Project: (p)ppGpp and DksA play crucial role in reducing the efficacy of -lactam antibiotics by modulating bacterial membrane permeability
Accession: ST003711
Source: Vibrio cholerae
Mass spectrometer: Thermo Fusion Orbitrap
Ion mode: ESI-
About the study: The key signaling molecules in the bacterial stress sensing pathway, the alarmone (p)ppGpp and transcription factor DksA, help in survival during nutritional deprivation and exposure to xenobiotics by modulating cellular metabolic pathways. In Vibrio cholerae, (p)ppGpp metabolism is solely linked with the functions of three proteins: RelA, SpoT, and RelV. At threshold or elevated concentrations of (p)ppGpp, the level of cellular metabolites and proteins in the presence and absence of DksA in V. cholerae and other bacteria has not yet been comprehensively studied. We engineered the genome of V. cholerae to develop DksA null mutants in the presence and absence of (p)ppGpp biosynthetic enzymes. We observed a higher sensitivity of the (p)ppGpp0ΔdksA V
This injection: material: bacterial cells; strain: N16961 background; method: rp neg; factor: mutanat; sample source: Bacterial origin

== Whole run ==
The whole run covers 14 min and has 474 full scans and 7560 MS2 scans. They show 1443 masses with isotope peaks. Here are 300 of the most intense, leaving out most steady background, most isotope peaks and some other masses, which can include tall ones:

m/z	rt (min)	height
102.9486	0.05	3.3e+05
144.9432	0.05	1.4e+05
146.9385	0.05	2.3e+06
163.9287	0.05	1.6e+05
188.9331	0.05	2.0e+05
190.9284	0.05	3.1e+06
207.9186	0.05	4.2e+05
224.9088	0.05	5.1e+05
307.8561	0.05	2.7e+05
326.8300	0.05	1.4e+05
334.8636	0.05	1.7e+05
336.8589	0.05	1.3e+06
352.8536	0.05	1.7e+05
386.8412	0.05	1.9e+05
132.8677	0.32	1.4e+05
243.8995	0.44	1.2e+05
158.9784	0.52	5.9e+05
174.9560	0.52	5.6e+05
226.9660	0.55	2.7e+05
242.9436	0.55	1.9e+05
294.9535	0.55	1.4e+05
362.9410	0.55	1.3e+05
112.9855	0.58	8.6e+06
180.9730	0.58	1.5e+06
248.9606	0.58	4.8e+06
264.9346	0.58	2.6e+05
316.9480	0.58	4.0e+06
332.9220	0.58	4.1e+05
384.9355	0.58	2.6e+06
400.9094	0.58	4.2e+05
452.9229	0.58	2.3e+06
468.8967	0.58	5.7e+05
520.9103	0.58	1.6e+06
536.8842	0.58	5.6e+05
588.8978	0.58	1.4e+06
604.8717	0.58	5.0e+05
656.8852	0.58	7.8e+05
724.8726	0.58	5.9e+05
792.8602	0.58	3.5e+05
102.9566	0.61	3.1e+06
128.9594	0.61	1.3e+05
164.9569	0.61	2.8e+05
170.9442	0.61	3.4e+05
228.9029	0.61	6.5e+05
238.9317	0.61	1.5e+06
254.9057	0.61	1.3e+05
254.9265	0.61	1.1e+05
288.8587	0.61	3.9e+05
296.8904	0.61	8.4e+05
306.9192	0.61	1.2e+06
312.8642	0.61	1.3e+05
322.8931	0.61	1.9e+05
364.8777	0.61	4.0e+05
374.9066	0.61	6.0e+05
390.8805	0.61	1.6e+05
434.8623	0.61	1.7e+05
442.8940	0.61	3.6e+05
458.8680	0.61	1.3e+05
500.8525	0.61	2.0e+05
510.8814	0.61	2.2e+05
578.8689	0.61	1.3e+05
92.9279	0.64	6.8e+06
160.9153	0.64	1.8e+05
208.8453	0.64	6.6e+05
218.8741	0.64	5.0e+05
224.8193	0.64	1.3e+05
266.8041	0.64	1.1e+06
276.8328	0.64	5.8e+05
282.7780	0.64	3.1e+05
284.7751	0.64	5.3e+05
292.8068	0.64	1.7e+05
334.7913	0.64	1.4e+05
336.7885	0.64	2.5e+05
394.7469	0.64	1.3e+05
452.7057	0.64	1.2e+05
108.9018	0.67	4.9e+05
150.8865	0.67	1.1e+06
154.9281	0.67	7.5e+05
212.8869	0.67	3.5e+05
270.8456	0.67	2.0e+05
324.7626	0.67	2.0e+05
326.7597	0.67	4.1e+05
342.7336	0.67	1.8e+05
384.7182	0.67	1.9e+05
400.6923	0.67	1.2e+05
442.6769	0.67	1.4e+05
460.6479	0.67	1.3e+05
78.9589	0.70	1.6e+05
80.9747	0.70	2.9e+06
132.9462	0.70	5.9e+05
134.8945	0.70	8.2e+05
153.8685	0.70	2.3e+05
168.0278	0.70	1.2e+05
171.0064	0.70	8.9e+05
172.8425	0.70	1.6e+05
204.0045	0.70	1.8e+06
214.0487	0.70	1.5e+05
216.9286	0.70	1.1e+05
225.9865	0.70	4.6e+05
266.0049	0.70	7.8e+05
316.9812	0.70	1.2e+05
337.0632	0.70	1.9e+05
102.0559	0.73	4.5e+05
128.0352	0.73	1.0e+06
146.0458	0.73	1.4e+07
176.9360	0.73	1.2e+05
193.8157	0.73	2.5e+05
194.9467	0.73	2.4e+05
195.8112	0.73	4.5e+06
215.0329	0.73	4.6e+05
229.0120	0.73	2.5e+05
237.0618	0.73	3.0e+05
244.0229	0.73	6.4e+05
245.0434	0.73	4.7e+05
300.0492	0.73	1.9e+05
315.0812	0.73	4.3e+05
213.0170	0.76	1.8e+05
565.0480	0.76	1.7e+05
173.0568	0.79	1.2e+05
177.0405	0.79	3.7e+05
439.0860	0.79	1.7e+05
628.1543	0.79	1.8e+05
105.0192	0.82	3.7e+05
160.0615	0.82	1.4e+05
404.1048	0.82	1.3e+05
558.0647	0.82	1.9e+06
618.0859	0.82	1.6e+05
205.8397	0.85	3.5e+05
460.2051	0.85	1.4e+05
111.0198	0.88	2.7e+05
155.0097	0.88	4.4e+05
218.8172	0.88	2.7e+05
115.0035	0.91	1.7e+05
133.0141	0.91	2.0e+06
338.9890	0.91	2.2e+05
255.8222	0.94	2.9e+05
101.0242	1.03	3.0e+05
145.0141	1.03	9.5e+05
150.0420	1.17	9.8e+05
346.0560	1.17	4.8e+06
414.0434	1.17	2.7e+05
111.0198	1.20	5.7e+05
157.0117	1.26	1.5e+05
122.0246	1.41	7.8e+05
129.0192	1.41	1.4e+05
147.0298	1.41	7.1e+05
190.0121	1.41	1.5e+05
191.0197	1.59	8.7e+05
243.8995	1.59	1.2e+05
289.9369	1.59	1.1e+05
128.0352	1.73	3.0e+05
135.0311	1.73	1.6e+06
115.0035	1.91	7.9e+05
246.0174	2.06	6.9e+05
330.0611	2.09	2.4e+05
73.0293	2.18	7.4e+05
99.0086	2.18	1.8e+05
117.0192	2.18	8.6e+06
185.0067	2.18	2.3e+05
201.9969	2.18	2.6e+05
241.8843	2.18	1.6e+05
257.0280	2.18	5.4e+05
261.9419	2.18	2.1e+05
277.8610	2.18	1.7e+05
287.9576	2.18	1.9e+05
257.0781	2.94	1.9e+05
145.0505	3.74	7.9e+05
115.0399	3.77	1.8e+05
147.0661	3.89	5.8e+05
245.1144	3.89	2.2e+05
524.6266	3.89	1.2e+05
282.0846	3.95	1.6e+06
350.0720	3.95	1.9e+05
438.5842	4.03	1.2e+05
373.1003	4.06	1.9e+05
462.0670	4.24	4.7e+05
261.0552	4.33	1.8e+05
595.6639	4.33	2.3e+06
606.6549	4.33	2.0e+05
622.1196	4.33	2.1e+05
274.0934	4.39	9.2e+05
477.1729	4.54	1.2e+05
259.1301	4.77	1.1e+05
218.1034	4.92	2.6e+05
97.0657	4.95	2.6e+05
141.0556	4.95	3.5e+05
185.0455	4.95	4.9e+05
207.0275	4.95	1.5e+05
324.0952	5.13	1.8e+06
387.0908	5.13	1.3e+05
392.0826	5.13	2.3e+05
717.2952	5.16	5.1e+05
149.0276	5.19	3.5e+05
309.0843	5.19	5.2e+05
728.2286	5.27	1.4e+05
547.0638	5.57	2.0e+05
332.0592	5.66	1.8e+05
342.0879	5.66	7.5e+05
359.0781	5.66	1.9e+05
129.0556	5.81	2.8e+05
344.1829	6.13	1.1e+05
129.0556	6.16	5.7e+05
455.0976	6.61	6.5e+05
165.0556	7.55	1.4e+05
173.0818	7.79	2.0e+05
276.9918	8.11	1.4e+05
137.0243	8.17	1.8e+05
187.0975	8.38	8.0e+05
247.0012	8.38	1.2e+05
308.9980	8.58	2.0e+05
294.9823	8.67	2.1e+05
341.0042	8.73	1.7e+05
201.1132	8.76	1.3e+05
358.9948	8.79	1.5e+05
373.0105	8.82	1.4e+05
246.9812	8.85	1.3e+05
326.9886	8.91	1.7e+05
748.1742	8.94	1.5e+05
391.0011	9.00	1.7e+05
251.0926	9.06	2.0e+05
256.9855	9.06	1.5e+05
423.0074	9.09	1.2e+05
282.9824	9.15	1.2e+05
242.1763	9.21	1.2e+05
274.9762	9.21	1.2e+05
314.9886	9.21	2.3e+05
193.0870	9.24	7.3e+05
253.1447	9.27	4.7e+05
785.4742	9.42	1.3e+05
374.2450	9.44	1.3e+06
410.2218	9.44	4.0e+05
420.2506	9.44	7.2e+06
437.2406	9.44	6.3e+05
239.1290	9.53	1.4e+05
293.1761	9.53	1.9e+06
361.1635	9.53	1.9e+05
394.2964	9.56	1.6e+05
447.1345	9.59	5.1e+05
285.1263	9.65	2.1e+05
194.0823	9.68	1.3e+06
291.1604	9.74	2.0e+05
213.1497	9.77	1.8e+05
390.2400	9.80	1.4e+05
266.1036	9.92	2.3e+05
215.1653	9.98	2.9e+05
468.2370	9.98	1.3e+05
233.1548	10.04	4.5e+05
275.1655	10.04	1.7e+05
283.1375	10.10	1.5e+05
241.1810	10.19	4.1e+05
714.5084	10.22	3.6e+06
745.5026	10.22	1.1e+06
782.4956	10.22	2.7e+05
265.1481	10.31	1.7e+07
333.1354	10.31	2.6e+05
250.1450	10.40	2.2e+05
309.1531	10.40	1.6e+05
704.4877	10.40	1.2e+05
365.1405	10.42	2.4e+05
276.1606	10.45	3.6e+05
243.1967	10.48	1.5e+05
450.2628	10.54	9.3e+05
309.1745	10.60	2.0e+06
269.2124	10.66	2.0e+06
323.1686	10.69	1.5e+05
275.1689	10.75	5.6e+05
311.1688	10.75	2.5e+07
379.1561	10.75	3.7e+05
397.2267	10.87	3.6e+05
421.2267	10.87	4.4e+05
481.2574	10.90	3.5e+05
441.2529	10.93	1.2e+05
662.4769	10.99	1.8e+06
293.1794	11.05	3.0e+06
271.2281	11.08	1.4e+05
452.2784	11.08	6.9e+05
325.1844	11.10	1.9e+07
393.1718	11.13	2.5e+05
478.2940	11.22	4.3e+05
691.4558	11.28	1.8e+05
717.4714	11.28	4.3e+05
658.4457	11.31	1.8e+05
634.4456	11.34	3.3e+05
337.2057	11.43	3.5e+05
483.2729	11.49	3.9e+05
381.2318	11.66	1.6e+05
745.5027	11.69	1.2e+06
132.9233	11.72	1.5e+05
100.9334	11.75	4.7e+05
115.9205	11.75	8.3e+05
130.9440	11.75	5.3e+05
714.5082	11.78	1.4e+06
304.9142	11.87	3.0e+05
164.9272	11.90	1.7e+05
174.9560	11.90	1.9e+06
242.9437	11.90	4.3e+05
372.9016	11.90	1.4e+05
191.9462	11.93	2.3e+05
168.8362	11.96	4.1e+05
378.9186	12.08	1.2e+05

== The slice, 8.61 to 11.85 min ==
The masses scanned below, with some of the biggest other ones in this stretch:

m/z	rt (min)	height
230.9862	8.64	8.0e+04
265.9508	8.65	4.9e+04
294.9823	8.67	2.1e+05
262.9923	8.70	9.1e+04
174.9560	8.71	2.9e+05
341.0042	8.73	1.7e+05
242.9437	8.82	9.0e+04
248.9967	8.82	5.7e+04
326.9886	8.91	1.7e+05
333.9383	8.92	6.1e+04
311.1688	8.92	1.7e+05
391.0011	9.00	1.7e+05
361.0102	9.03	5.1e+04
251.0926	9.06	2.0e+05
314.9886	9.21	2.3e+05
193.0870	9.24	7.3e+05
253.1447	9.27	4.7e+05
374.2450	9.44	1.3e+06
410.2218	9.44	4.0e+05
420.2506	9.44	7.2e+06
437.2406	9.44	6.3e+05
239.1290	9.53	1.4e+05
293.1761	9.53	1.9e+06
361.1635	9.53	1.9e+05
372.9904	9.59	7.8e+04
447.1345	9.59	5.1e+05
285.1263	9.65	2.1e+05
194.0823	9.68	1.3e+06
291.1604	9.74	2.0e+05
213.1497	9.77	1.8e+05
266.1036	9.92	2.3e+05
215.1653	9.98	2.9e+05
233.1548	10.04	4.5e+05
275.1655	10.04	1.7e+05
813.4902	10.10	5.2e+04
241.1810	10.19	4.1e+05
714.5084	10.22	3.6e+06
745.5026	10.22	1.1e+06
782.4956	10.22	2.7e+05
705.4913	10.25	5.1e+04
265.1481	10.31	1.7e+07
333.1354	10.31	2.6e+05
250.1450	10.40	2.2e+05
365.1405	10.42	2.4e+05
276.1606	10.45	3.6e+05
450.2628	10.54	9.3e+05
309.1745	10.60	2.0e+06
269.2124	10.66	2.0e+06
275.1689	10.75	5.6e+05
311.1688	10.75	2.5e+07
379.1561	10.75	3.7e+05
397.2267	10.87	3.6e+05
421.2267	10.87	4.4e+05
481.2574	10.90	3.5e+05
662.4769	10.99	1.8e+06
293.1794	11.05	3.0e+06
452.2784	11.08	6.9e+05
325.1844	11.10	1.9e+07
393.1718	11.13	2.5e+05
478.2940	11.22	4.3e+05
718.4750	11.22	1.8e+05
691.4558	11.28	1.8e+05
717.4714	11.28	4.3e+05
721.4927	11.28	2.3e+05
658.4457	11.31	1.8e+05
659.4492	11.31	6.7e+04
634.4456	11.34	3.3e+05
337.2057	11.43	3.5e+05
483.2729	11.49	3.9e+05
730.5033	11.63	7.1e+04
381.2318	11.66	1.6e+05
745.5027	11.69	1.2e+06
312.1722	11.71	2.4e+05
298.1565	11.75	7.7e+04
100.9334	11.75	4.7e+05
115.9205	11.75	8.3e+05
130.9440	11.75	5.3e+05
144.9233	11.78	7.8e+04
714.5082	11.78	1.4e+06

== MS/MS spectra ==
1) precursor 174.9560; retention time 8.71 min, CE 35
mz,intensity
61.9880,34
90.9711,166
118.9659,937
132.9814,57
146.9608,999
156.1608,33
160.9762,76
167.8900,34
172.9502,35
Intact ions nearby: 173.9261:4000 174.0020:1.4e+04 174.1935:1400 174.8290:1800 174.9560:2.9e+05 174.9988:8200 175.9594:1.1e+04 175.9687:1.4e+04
Likely calcium adduct ion: CaC3H3O6-. Estimated probability 0.89.

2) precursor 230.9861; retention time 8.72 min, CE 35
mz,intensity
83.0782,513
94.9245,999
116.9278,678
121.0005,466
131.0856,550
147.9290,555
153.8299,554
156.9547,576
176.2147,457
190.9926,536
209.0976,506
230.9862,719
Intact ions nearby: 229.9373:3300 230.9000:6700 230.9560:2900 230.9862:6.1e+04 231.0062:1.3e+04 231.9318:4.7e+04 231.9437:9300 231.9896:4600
Likely inorganic or metal-containing ion. A better scan would help confirm this. Estimated probability 0.78.

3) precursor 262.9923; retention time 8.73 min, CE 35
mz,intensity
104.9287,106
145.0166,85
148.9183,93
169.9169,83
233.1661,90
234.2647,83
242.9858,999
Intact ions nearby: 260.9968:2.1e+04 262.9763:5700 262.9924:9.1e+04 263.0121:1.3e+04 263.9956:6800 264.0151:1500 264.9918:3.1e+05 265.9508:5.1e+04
Neutral losses: HF to 242.9858. [M+Na-2H]- of C6H5F7O2; best candidate, uncertain: 3-3-FTCA, O=C(O)CCC(F)(F)C(F)(F)C(F)(F)F. Another ion of the same compound would help confirm this. Estimated probability 0.55.

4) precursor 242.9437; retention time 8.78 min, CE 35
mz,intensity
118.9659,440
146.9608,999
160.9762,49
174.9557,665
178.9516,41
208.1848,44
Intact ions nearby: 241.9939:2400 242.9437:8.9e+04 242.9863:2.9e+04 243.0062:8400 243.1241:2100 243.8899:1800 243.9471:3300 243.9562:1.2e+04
Likely inorganic or metal-containing ion. A better scan would help confirm this. Estimated probability 0.78.

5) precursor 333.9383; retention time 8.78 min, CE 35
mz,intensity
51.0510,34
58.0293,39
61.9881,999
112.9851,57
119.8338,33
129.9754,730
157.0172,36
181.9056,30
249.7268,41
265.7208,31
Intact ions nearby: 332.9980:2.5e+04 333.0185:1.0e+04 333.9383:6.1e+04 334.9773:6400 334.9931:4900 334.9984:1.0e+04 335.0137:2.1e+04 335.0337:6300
Likely salt cluster ion: C4H4NO11Na4-. Estimated probability 0.94.

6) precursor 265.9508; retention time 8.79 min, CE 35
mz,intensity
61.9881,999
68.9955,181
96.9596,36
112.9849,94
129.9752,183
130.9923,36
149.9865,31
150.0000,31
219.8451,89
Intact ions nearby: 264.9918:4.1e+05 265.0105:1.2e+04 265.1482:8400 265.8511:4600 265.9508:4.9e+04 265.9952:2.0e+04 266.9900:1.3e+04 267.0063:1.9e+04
Likely salt cluster ion: C3H3NO9Na3-. Estimated probability 0.97.

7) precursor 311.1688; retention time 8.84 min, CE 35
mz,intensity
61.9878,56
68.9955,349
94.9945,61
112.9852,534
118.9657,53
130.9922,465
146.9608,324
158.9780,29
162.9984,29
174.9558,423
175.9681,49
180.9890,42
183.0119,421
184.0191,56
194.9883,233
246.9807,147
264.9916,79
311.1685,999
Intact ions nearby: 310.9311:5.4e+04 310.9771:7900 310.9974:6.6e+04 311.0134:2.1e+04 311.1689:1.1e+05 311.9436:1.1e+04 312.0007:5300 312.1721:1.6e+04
Ion formula probably C17H27O3S-. This spectrum alone may not be enough to confirm it. Some main peaks are unassigned, so the spectrum may be mixed. The spectrum may be mixed.

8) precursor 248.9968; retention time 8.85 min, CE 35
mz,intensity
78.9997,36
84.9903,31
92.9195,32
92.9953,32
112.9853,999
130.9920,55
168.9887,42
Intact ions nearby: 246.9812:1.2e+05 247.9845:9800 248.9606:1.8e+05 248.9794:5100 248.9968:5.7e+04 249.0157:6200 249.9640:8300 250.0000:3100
Likely inorganic or metal-containing ion. Estimated probability 0.80. The spectrum may be mixed.

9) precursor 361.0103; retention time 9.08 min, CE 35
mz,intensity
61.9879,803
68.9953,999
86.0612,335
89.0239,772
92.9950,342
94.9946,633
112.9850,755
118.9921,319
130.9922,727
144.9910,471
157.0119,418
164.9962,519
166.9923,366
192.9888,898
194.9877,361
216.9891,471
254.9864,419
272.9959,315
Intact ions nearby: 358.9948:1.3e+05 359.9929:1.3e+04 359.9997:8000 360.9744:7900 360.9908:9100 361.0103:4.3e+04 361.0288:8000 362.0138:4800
Unassigned.

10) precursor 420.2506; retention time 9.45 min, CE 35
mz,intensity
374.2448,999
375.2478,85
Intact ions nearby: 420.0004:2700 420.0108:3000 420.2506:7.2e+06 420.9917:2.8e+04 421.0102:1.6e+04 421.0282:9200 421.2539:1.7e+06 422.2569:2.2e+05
Composition C22H34N3O5-; not identified further. Estimated probability 0.96. Likely class: Benzene and substituted derivatives.

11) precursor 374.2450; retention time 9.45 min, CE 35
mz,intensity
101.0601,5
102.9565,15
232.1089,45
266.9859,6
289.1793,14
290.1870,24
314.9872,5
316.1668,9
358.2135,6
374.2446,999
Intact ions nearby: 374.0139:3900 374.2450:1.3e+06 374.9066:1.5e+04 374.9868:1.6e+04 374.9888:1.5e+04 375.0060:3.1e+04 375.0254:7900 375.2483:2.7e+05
Appears at about the same time as scan 10, and the two masses fit one molecule, C21H33N3O3, as [M+HCOO]- there and [M-H]- here. [M-H]- of C21H33N3O3; best candidate, uncertain: CC(C)(C)C(=O)Nc1cc(NC(=O)C(C)(C)C)cc(NC(=O)C(C)(C)C)c1. Estimated probability 0.64. Likely class: Benzene and substituted derivatives.
Candidates for C21H33N3O3 [M-H]-, with the chance of each: CC(C)(C)C(=O)Nc1cc(NC(=O)C(C)(C)C)cc(NC(=O)C(C)(C)C)c1, p=0.64; CC(C)(C)C(=O)Nc1ccc(NC(=O)C(C)(C)C)c(NC(=O)C(C)(C)C)c1, p=0.03; not listed, p=0.33

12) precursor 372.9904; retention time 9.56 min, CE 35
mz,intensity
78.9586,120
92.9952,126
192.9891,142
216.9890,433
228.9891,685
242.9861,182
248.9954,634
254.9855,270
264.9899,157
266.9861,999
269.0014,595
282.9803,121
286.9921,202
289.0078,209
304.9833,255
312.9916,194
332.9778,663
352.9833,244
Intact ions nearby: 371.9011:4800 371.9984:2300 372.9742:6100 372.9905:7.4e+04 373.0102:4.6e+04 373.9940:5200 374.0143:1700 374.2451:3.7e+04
Neutral losses: HF to 352.9833.

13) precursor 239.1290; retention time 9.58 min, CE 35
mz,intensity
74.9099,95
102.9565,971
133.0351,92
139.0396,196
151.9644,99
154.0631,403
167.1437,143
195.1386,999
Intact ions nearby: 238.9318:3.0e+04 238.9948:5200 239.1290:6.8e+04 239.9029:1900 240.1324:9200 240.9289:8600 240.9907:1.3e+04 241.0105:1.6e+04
Composition C13H19O4-; not identified further. Estimated probability 0.96.
Candidates for C13H20O4 [M-H]-, with the chance of each: CC(C)CC(=O)C1=C(O)C(CC(C)C)OC1=O, p=0.10; not listed, p=0.90

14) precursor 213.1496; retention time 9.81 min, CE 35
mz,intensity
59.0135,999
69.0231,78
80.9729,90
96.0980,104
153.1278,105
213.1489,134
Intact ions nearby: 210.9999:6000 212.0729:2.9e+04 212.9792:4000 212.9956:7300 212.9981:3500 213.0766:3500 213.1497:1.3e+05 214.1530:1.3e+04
Composition C12H21O3-; not identified further. Estimated probability 0.98.

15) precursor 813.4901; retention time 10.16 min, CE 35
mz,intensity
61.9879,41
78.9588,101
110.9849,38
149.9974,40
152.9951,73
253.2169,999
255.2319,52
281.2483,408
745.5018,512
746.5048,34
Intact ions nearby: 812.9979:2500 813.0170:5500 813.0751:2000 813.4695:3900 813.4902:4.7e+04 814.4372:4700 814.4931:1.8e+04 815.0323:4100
Ion formula probably C41H75NaO12P-.

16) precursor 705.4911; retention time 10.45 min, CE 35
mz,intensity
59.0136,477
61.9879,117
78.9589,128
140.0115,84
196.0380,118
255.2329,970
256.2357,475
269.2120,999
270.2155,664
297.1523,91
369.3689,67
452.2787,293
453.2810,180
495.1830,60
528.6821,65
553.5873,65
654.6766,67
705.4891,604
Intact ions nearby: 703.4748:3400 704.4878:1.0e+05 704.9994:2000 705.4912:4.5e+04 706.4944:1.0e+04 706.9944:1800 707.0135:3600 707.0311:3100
Composition C37H71NO9P-; not identified further. What was isolated is the M+1 isotope of that ion. Estimated probability 0.97.

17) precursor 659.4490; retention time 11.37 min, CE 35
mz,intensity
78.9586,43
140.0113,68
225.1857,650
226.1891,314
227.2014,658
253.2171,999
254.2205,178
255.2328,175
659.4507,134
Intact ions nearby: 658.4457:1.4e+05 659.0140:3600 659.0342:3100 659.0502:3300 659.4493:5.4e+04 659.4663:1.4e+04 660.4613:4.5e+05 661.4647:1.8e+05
Likely the lipid PE 30:2 (C35H66NO8P, [M-H]-). What was isolated is the M+1 isotope of that ion. Estimated probability 0.75.

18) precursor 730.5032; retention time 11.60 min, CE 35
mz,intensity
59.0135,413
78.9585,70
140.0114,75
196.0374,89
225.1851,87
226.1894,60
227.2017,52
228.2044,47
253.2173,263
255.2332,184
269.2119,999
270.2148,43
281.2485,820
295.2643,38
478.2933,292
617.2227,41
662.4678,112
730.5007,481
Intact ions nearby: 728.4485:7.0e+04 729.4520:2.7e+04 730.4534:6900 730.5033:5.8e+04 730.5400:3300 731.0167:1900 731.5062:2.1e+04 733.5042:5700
Tentatively CCCCCCCCC=CCCCCCCCC(=O)OC(COC(=O)CCCCCCCCCCCCCCC)COP(=O)(O)OCC(N)=O or a related isomer (C39H74NO9P, [M-H]-). Estimated probability 0.51. Likely class: Glycerophospholipids.

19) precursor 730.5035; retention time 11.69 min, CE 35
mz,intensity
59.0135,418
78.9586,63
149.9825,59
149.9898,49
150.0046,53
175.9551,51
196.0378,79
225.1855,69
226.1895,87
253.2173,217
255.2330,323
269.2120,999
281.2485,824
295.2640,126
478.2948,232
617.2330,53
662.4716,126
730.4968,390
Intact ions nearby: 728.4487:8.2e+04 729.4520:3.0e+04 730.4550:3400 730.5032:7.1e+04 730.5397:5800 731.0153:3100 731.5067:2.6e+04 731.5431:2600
Tentatively CCCCCCCCC=CCCCCCCCC(=O)OC(COC(=O)CCCCCCCCCCCCCCC)COP(=O)(O)OCC(N)=O or a related isomer (C39H74NO9P, [M-H]-). Estimated probability 0.51. Likely class: Glycerophospholipids.

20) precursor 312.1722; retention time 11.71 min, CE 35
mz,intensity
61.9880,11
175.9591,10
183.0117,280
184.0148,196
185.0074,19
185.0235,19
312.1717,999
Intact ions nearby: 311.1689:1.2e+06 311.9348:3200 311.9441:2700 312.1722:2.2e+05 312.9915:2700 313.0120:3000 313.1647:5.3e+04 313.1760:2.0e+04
Ion C17H27O3S-, likely [M-H]- of C17H28O3S; structure open. Estimated probability 0.93. Likely class: Benzene and substituted derivatives. What was isolated is the M+1 isotope of that ion.

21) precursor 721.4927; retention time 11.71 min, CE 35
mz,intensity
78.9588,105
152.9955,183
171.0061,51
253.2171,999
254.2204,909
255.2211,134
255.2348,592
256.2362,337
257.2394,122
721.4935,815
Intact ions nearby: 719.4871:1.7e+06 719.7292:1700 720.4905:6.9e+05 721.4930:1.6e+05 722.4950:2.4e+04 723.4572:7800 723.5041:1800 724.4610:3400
Composition C38H72O10P-; not identified further. What was isolated is the M+2 isotope of that ion.

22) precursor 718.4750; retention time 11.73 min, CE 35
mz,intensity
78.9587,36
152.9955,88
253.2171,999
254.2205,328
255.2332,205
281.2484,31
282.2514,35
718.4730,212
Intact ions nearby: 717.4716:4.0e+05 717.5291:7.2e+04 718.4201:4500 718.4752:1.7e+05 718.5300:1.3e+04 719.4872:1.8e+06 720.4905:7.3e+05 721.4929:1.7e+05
Ion formula probably C38H70O10P-.

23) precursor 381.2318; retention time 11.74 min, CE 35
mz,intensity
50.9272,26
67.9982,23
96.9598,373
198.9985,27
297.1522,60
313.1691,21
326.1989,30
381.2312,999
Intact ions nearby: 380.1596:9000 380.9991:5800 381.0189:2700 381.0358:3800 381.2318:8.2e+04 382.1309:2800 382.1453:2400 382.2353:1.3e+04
Ion formula probably C18H37O6S-. Estimated probability 0.71.

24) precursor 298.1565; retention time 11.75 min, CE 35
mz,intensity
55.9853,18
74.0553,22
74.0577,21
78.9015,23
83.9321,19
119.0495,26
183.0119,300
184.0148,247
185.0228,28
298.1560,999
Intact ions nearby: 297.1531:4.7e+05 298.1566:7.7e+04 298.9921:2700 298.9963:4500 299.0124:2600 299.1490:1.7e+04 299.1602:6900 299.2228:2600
Ion C16H25O3S-, likely [M-H]- of C16H26O3S; structure open. What was isolated is the M+1 isotope of that ion. Estimated probability 0.93.

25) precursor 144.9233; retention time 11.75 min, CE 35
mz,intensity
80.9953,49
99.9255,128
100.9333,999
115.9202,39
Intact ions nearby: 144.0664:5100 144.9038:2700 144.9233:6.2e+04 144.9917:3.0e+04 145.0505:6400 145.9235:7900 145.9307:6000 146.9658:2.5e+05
Likely inorganic or metal-containing ion. Estimated probability 0.80.

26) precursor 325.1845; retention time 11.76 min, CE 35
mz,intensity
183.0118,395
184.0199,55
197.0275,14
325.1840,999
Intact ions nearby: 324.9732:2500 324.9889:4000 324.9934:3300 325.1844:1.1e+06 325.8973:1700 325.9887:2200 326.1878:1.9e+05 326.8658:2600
Tentatively 4-dodecan-6-ylbenzenesulfonic acid, CCCCCCC(CCCCC)c1ccc(S(=O)(=O)O)cc1 or a related isomer (C18H30O3S, [M-H]-). Estimated probability 0.52.

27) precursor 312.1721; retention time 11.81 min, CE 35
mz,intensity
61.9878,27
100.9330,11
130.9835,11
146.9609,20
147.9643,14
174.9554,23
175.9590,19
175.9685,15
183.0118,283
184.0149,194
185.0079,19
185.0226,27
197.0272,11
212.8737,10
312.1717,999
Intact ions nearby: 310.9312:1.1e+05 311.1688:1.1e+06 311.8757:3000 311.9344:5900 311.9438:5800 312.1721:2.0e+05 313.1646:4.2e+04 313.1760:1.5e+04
Ion C17H27O3S-, likely [M-H]- of C17H28O3S; structure open. Estimated probability 0.93. Likely class: Benzene and substituted derivatives. What was isolated is the M+1 isotope of that ion.

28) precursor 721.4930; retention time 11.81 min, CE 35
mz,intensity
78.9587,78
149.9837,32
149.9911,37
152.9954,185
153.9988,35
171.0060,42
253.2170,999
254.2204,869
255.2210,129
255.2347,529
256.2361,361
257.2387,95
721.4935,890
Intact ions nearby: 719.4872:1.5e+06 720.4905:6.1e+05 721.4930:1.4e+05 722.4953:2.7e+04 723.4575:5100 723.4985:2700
Ion formula probably C38H72O10P-. What was isolated is the M+2 isotope of that ion.

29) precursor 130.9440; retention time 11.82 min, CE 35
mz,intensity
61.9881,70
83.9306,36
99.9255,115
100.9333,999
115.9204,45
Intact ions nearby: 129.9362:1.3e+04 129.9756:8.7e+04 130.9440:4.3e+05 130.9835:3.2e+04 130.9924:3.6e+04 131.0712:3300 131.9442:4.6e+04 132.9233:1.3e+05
Likely inorganic or metal-containing ion. Estimated probability 0.80.

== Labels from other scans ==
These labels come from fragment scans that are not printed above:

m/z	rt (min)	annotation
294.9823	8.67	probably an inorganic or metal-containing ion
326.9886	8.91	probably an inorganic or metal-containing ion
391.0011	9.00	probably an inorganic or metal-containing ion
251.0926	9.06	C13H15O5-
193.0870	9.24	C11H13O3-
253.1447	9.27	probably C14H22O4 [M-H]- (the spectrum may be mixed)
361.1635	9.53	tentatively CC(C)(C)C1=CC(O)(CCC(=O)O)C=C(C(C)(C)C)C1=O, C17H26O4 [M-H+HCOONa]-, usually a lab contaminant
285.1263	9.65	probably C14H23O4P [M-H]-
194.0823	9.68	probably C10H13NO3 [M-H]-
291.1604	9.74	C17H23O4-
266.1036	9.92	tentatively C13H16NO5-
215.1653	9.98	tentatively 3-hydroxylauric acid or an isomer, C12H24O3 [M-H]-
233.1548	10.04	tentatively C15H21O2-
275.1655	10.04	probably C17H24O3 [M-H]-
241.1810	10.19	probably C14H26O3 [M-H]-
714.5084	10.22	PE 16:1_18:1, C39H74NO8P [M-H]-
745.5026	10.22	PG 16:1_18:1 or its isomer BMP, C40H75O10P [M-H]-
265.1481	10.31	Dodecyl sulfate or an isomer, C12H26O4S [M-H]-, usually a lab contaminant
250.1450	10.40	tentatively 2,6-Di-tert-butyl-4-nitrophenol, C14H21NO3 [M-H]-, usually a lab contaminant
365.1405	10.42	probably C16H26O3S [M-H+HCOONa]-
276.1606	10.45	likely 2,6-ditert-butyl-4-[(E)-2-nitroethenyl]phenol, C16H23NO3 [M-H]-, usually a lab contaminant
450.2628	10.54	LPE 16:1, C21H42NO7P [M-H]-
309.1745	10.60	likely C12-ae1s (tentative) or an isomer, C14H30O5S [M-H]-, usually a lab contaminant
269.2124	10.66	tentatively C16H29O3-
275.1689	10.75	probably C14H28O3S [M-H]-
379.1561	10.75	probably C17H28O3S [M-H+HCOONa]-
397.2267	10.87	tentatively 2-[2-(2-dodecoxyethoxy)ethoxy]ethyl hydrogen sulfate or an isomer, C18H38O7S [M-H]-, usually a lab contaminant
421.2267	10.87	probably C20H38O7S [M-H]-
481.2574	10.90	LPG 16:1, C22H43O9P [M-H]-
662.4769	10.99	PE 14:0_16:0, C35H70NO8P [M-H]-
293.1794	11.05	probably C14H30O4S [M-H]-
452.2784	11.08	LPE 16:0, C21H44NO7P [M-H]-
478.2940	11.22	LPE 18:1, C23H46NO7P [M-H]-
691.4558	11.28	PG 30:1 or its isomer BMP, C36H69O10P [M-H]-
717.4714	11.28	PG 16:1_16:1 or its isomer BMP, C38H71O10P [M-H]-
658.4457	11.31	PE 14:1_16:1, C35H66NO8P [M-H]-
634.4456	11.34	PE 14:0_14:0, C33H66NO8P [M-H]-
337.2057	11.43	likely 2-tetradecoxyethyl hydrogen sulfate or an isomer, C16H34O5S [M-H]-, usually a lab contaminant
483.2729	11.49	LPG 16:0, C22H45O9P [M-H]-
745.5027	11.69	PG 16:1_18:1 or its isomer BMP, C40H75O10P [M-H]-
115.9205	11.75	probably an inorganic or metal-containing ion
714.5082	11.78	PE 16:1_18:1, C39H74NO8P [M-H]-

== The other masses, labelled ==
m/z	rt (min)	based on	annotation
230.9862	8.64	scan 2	probably an inorganic or metal-containing ion
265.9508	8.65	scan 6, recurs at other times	probably a salt cluster ion (perhaps background, or a peak's tail)
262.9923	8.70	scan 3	tentatively 3-3-FTCA, C6H5F7O2 [M+Na-2H]-
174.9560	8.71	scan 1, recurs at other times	probably a calcium adduct ion (perhaps background, or a peak's tail)
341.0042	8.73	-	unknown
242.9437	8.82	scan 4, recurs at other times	probably an inorganic or metal-containing ion (perhaps background, or a peak's tail)
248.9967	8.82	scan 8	probably an inorganic or metal-containing ion
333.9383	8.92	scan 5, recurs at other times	probably a salt cluster ion (perhaps background, or a peak's tail)
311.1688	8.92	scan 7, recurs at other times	tentatively C17H27O3S- (the spectrum may be mixed) (perhaps background, or a peak's tail)
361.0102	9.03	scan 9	unknown
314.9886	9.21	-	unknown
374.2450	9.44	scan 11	tentatively CC(C)(C)C(=O)Nc1cc(NC(=O)C(C)(C)C)cc(NC(=O)C(C)(C)C)c1, C21H33N3O3 [M-H]-, usually a lab contaminant
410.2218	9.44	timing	probably [M+Cl]- of the molecule that gives 374.2450 (C21H33N3O3), usually a lab contaminant
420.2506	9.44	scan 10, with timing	probably [M+HCOO]- of the molecule that gives 374.2450 (C21H33N3O3), usually a lab contaminant
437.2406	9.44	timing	probably [M+NO3]- of the molecule that gives 374.2450 (C21H33N3O3), usually a lab contaminant
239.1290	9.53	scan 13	C13H19O4-
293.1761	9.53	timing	probably [M-H]- of the molecule that gives 361.1635 (tentatively CC(C)(C)C1=CC(O)(CCC(=O)O)C=C(C(C)(C)C)C1=O), usually a lab contaminant
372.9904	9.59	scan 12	unknown
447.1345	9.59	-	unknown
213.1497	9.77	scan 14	C12H21O3-
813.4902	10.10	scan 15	tentatively C41H75NaO12P-
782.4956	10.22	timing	probably [M-H+HCOONa]- of the molecule that gives 714.5084 (PE 16:1_18:1)
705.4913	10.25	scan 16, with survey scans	probably an isotope peak of 704.4877
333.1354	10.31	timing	probably [M-H+HCOONa]- of the molecule that gives 265.1481 (Dodecyl sulfate or an isomer), usually a lab contaminant
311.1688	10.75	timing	probably [M-H]- of the molecule that gives 379.1561 (C17H28O3S)
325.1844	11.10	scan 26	tentatively 4-dodecan-6-ylbenzenesulfonic acid or an isomer, C18H30O3S [M-H]-, usually a lab contaminant
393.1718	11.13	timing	probably [M-H+HCOONa]- of the molecule that gives 325.1844 (tentatively 4-dodecan-6-ylbenzenesulfonic acid or an isomer), usually a lab contaminant
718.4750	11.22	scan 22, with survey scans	probably an isotope peak of 717.4714
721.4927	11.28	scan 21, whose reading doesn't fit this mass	unknown
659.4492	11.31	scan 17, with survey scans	probably an isotope peak of 658.4457
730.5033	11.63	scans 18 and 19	tentatively CCCCCCCCC=CCCCCCCCC(=O)OC(COC(=O)CCCCCCCCCCCCCCC)COP(=O)(O)OCC(N)=O or an isomer, C39H74NO9P [M-H]-
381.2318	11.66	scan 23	tentatively C18H37O6S-
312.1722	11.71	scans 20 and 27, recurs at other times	perhaps an isotope peak of C17H27O3S- (perhaps background, or a peak's tail)
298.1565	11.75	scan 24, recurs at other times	perhaps an isotope peak of C16H25O3S- (perhaps background, or a peak's tail)
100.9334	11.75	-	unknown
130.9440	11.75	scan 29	probably an inorganic or metal-containing ion
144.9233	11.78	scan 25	probably an inorganic or metal-containing ion

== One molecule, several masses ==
- At 9.44 min, 4 masses probably come from one molecule, tentatively CC(C)(C)C(=O)Nc1cc(NC(=O)C(C)(C)C)cc(NC(=O)C(C)(C)C)c1 (C21H33N3O3), usually a lab contaminant: 374.2450 [M-H]-, 420.2506 [M+HCOO]-, 410.2218 [M+Cl]- and 437.2406 [M+NO3]-.
- At 9.53 min, 2 masses probably come from one molecule, tentatively CC(C)(C)C1=CC(O)(CCC(=O)O)C=C(C(C)(C)C)C1=O (C17H26O4), usually a lab contaminant: 361.1635 [M-H+HCOONa]- and 293.1761 [M-H]-.
- At 10.22 min, 2 masses probably come from one molecule, PE 16:1_18:1 (C39H74NO8P): 714.5084 [M-H]- and 782.4956 [M-H+HCOONa]-.
- At 10.31 min, 2 masses probably come from one molecule, Dodecyl sulfate or an isomer (C12H26O4S), usually a lab contaminant: 265.1481 [M-H]- and 333.1354 [M-H+HCOONa]-.
- At 10.75 min, 2 masses probably come from one molecule, C17H28O3S: 379.1561 [M-H+HCOONa]- and 311.1688 [M-H]-.
- At 11.10 min, 2 masses probably come from one molecule, tentatively 4-dodecan-6-ylbenzenesulfonic acid or an isomer (C18H30O3S), usually a lab contaminant: 325.1844 [M-H]- and 393.1718 [M-H+HCOONa]-.